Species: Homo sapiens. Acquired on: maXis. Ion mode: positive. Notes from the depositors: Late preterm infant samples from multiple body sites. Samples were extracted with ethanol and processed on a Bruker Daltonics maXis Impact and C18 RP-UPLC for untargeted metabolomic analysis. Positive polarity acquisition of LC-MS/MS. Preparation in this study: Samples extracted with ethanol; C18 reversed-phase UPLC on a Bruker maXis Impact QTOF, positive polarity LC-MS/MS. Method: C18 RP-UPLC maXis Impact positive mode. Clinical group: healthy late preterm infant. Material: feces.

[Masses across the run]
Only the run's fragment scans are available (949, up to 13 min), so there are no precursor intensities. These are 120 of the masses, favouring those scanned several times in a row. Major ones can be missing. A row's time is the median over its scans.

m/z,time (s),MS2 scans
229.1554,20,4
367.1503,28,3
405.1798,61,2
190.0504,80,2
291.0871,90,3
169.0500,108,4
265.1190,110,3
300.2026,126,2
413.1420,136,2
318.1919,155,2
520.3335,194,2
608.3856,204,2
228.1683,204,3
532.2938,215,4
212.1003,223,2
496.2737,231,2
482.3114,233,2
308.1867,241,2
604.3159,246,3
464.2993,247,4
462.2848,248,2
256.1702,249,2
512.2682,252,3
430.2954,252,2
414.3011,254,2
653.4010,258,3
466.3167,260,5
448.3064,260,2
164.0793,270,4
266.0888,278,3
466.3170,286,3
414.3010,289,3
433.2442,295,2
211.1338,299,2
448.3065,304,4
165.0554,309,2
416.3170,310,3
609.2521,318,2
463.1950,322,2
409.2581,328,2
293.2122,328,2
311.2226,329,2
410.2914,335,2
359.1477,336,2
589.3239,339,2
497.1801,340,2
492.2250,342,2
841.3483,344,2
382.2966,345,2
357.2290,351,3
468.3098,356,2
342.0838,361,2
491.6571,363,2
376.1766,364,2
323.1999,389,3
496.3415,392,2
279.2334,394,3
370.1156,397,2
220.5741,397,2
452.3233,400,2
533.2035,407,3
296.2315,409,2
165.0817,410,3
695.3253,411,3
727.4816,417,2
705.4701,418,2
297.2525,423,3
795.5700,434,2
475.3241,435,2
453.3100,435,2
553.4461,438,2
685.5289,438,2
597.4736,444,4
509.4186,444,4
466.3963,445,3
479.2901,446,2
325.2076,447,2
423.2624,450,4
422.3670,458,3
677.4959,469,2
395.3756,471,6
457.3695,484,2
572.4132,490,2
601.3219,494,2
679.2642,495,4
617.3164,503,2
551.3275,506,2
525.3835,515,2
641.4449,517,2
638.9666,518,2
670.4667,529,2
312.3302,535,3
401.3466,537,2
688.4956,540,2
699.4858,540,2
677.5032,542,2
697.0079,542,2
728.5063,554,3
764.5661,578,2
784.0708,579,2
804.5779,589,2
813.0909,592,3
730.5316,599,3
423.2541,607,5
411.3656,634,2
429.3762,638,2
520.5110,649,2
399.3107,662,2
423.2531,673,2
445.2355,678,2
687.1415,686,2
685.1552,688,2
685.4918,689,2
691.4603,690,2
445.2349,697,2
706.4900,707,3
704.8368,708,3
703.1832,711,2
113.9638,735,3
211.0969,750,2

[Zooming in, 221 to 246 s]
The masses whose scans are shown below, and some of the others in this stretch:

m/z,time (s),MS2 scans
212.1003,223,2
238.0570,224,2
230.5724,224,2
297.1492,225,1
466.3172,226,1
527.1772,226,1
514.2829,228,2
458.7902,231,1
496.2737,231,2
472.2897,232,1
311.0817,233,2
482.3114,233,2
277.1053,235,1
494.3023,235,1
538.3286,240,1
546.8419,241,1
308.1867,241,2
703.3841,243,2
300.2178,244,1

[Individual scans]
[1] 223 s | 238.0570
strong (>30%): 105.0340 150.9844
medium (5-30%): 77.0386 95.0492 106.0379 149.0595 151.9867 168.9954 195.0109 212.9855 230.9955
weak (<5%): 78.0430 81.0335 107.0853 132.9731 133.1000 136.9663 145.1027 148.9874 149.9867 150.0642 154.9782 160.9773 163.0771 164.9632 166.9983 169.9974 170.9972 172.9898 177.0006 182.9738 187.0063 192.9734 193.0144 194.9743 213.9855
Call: Likely iron adduct ion: FeC7H20NO2S+. A better scan would help confirm this. Estimated probability 0.80.

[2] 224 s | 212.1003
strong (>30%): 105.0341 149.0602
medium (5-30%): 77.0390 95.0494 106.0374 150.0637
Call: Likely 2-(2-Hydroxyethoxy)ethyl benzoate, O=C(OCCOCCO)c1ccccc1 (C11H14O4, [M+H]+). Estimated probability 0.71. Class: Benzene and substituted derivatives. What was isolated is the M+1 isotope of that ion.

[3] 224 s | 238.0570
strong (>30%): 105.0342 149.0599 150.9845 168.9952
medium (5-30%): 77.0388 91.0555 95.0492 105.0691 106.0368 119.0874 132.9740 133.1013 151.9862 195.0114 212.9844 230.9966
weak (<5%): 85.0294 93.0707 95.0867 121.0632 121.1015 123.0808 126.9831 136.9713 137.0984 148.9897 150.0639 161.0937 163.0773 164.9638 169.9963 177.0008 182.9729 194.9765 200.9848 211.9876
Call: Small ions: 77.0388 C6H5+.

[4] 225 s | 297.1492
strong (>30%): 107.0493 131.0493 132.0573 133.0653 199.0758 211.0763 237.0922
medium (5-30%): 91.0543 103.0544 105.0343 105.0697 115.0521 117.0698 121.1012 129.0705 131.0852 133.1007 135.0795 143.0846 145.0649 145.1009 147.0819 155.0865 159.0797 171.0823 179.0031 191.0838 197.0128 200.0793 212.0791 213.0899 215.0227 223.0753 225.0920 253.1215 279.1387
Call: Assigned product ions: 199.0758 C13H11O2+, 133.0653 C9H9O+. Ion formula C19H21O3+; adduct and structure open. Estimated probability 1.00.

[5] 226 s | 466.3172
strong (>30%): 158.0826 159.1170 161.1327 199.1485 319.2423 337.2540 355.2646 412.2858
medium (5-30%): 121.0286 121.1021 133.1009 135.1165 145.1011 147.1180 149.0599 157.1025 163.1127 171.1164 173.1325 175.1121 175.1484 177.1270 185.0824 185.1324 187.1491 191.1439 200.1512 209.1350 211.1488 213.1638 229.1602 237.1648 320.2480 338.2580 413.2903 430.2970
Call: Assigned product ions: 412.2858 C26H38NO3+, 337.2540 C24H33O+, 319.2423 C24H31+, 199.1485 C15H19+, 161.1327 C12H17+, 159.1170 C12H15+. Tentative: glycohyocholic acid (C26H43NO6, [M+H]+), CC(CCC(=O)NCC(=O)O)C1CCC2C3C(O)C(O)C4CC(O)CCC4(C)C3CCC12C, or a close isomer. Compound class: Lipids and lipid-like molecules / Steroids and steroid derivatives.

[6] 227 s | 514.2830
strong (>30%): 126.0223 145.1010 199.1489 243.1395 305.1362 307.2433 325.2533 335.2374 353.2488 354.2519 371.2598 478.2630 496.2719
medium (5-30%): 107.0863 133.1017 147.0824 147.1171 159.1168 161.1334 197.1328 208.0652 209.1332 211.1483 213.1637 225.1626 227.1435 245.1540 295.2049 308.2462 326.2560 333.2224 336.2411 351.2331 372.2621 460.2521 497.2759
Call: Assigned product ions: 353.2488 C24H33O2+, 325.2533 C23H33O+, 307.2433 C23H31+, 126.0223 C2H8NO3S+. Tentatively CC(CCC(=O)NCCS(=O)(=O)O)C1CCC2C3C(O)CC4CC(O)CCC4(C)C3CC(=O)C12C or a related isomer (C26H43NO7S, [M+H]+). Estimated probability 0.66. Class: Steroids and steroid derivatives.
Candidates for C26H43NO7S [M+H]+, with the chance of each: CC(CCC(=O)NCCS(=O)(=O)O)C1CCC2C3C(O)CC4CC(O)CCC4(C)C3CC(=O)C12C (42%); something else (58%)

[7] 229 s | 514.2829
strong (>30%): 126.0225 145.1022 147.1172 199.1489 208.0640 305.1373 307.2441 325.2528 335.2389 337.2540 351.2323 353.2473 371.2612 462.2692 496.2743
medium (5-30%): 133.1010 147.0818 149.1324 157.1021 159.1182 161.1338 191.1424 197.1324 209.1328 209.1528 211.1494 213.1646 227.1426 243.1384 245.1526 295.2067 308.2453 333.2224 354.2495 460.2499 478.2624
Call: Assigned ions: 353.2473 C24H33O2+, 325.2528 C23H33O+, 126.0225 C2H8NO3S+. Tentatively CC(CCC(=O)NCCS(=O)(=O)O)C1CCC2C3C(O)CC4CC(O)CCC4(C)C3CC(=O)C12C or a related isomer (C26H43NO7S, [M+H]+). Estimated probability 0.60.
Candidates for C26H43NO7S [M+H]+, with the chance of each: CC(CCC(=O)NCCS(=O)(=O)O)C1CCC2C3C(O)CC4CC(O)CCC4(C)C3CC(=O)C12C (24%); CC(CCC(=O)NCCS(=O)(=O)O)C1CCC2C3C(O)C(=O)C4CC(O)CCC4(C)C3CCC12C (in silico) (3%); something else (73%)

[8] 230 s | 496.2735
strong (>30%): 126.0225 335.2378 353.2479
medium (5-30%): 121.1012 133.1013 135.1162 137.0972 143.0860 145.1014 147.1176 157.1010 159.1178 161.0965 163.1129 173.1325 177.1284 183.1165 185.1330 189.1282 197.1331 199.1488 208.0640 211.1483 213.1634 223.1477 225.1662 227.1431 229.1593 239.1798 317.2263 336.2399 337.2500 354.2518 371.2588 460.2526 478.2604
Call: Elutes with scan 6, and together they fit one molecule, C26H43NO7S, as [M+H]+ there and [M+H-H2O]+ here. So this ion is probably C26H42NO6S+.

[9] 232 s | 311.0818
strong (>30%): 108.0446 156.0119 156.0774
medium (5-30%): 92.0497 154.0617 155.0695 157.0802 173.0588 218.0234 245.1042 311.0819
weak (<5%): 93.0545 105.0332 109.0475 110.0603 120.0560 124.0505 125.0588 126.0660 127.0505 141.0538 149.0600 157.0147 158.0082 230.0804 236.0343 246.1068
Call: Assigned ions: 245.1042 C12H13N4O2+, 156.0774 C6H10N3O2+, 156.0119 C6H6NO2S+, 154.0617 C6H8N3O2+, 108.0446 C6H6NO+, 92.0497 C6H6N+. Likely Sulfadimethoxine, COc1cc(NS(=O)(=O)c2ccc(N)cc2)nc(OC)n1 (C12H14N4O4S, [M+H]+). Estimated probability 0.79. Class: Benzene and substituted derivatives.
Candidates for C12H14N4O4S [M+H]+, with the chance of each: Sulfadimethoxine, COc1cc(NS(=O)(=O)c2ccc(N)cc2)nc(OC)n1 (79%); sulphamoprine, COc1cc(OC)nc(NS(=O)(=O)c2ccc(N)cc2)n1 (9%); Sulfadoxine, COc1ncnc(NS(=O)(=O)c2ccc(N)cc2)c1OC (5%); something else (7%)

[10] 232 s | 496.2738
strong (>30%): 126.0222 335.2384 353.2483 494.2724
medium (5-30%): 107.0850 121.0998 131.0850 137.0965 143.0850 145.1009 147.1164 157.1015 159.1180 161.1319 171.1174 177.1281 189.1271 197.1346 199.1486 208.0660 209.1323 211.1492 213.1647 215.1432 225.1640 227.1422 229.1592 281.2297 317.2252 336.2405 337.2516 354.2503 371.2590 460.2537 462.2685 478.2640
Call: Elutes with scan 6, and together they fit one molecule, C26H43NO7S, as [M+H]+ there and [M+H-H2O]+ here. The ion is then C26H42NO6S+.

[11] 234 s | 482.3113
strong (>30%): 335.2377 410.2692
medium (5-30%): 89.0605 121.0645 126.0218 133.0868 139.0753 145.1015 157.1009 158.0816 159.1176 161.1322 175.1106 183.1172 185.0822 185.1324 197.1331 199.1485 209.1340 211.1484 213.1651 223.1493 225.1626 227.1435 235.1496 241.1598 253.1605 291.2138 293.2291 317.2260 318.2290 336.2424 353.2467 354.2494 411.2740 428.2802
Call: Assigned ions: 410.2692 C26H36NO3+, 353.2467 C24H33O2+, 335.2377 C24H31O+, 317.2260 C24H29+. Ion C26H44NO7+, likely [M+H]+ of C26H43NO7; structure open. Estimated probability 0.96. Class: Steroids and steroid derivatives.
Candidates for C26H43NO7 [M+H]+, with the chance of each: CC(CCC(=O)NCC(=O)O)C1CCC2C3C(O)CC4C(O)C(O)CCC4(C)C3CC(O)C12C (6%); CC(CCC(=O)NCC(=O)O)C1CCC2C3C(O)C(O)C4CC(O)CCC4(C)C3CC(O)C12C (in silico) (5%); CC(CCC(=O)NCC(=O)O)C1CCC2C3C(O)CC4CC(O)CC(O)C4(C)C3CC(O)C12C (in silico) (3%); something else (86%)

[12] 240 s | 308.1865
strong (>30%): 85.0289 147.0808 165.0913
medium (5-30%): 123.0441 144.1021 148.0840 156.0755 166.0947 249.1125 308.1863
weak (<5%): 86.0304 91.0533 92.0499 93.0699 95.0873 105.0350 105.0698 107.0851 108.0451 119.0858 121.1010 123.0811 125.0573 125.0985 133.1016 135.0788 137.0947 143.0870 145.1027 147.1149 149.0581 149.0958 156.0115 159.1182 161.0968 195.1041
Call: Peaks explained: 249.1125 C14H17O4+, 165.0913 C10H13O2+, 147.0808 C10H11O+, 144.1021 C7H14NO2+, 123.0441 C7H7O2+, 85.0289 C4H5O2+. Ion formula C17H26NO4+; adduct and structure open. Estimated probability 1.00.

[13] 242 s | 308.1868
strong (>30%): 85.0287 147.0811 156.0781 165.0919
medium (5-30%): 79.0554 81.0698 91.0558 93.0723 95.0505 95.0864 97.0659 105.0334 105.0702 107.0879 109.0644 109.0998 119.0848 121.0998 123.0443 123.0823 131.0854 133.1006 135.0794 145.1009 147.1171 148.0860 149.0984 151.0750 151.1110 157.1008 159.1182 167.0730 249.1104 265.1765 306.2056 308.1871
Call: Peaks explained: 147.0811 C10H11O+, 85.0287 C4H5O2+. Best ion formula, uncertain: C17H26NO4+. Estimated probability 0.54.

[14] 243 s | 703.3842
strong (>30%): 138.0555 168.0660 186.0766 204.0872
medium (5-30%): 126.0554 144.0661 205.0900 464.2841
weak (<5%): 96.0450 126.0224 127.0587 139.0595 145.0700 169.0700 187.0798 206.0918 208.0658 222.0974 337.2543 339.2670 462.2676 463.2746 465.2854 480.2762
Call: Assigned product ions: 204.0872 C8H14NO5+, 138.0555 C7H8NO2+. Tentatively CC(=O)NC1C(OC2CCC3(C)C(C2)CC(O)C2C3CCC3(C)C(C(C)CCC(=O)NCCS(=O)(=O)O)CCC23)OC(CO)C(O)C1O or a related isomer (C34H58N2O11S, [M+H]+). Estimated probability 0.52.
Candidates for C34H58N2O11S [M+H]+, with the chance of each: CC(=O)NC1C(OC2CCC3(C)C(C2)CC(O)C2C3CCC3(C)C(C(C)CCC(=O)NCCS(=O)(=O)O)CCC23)OC(CO)C(O)C1O (36%); CC(=O)NC1C(OC2CCC3(C)C(CCC4C3CC(O)C3(C)C(C(C)CCC(=O)NCCS(=O)(=O)O)CCC43)C2)OC(CO)C(O)C1O (10%); CC(=O)NC1C(OC2CC3CC(O)CCC3(C)C3CCC4(C)C(C(C)CCC(=O)NCCS(=O)(=O)O)CCC4C23)OC(CO)C(O)C1O (in silico) (5%); something else (49%)

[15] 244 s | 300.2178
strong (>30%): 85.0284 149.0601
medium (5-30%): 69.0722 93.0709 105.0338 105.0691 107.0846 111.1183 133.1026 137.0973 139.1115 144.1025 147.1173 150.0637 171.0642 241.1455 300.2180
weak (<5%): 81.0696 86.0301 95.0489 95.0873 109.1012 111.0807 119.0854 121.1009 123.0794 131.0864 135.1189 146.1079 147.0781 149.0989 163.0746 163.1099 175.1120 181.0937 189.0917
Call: Fragment formulas: 149.0601 C9H9O2+, 85.0284 C4H5O2+. acylcarnitine; CAR 9:1; C16H29NO4; [M+H]+.

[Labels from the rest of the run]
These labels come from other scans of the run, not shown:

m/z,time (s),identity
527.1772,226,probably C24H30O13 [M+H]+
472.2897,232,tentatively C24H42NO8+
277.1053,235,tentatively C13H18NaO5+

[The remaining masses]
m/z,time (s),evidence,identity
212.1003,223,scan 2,perhaps an isotope peak of C11H15O4+
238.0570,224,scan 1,probably an iron adduct ion
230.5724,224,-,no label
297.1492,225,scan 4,C19H21O3+
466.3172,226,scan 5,"tentatively glycohyocholic acid or an isomer, C26H43NO6 [M+H]+"
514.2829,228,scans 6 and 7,"tentatively CC(CCC(=O)NCCS(=O)(=O)O)C1CCC2C3C(O)CC4CC(O)CCC4(C)C3CC(=O)C12C or an isomer, C26H43NO7S [M+H]+"
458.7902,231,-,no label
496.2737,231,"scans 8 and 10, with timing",probably [M+H-H2O]+ of the molecule that gives 514.2829 (C26H43NO7S)
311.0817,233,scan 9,"likely Sulfadimethoxine, C12H14N4O4S [M+H]+, often an added standard"
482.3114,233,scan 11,probably C26H43NO7 [M+H]+
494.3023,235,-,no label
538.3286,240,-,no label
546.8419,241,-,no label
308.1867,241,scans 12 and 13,C17H26NO4+
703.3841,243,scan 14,"tentatively CC(=O)NC1C(OC2CCC3(C)C(C2)CC(O)C2C3CCC3(C)C(C(C)CCC(=O)NCCS(=O)(=O)O)CCC23)OC(CO)C(O)C1O or an isomer, C34H58N2O11S [M+H]+"
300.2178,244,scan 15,"CAR 9:1, C16H29NO4 [M+H]+"

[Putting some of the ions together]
- At 228 s, 2 masses probably come from one molecule, tentatively CC(CCC(=O)NCCS(=O)(=O)O)C1CCC2C3C(O)CC4CC(O)CCC4(C)C3CC(=O)C12C or an isomer (C26H43NO7S): 514.2829 [M+H]+ and 496.2737 [M+H-H2O]+.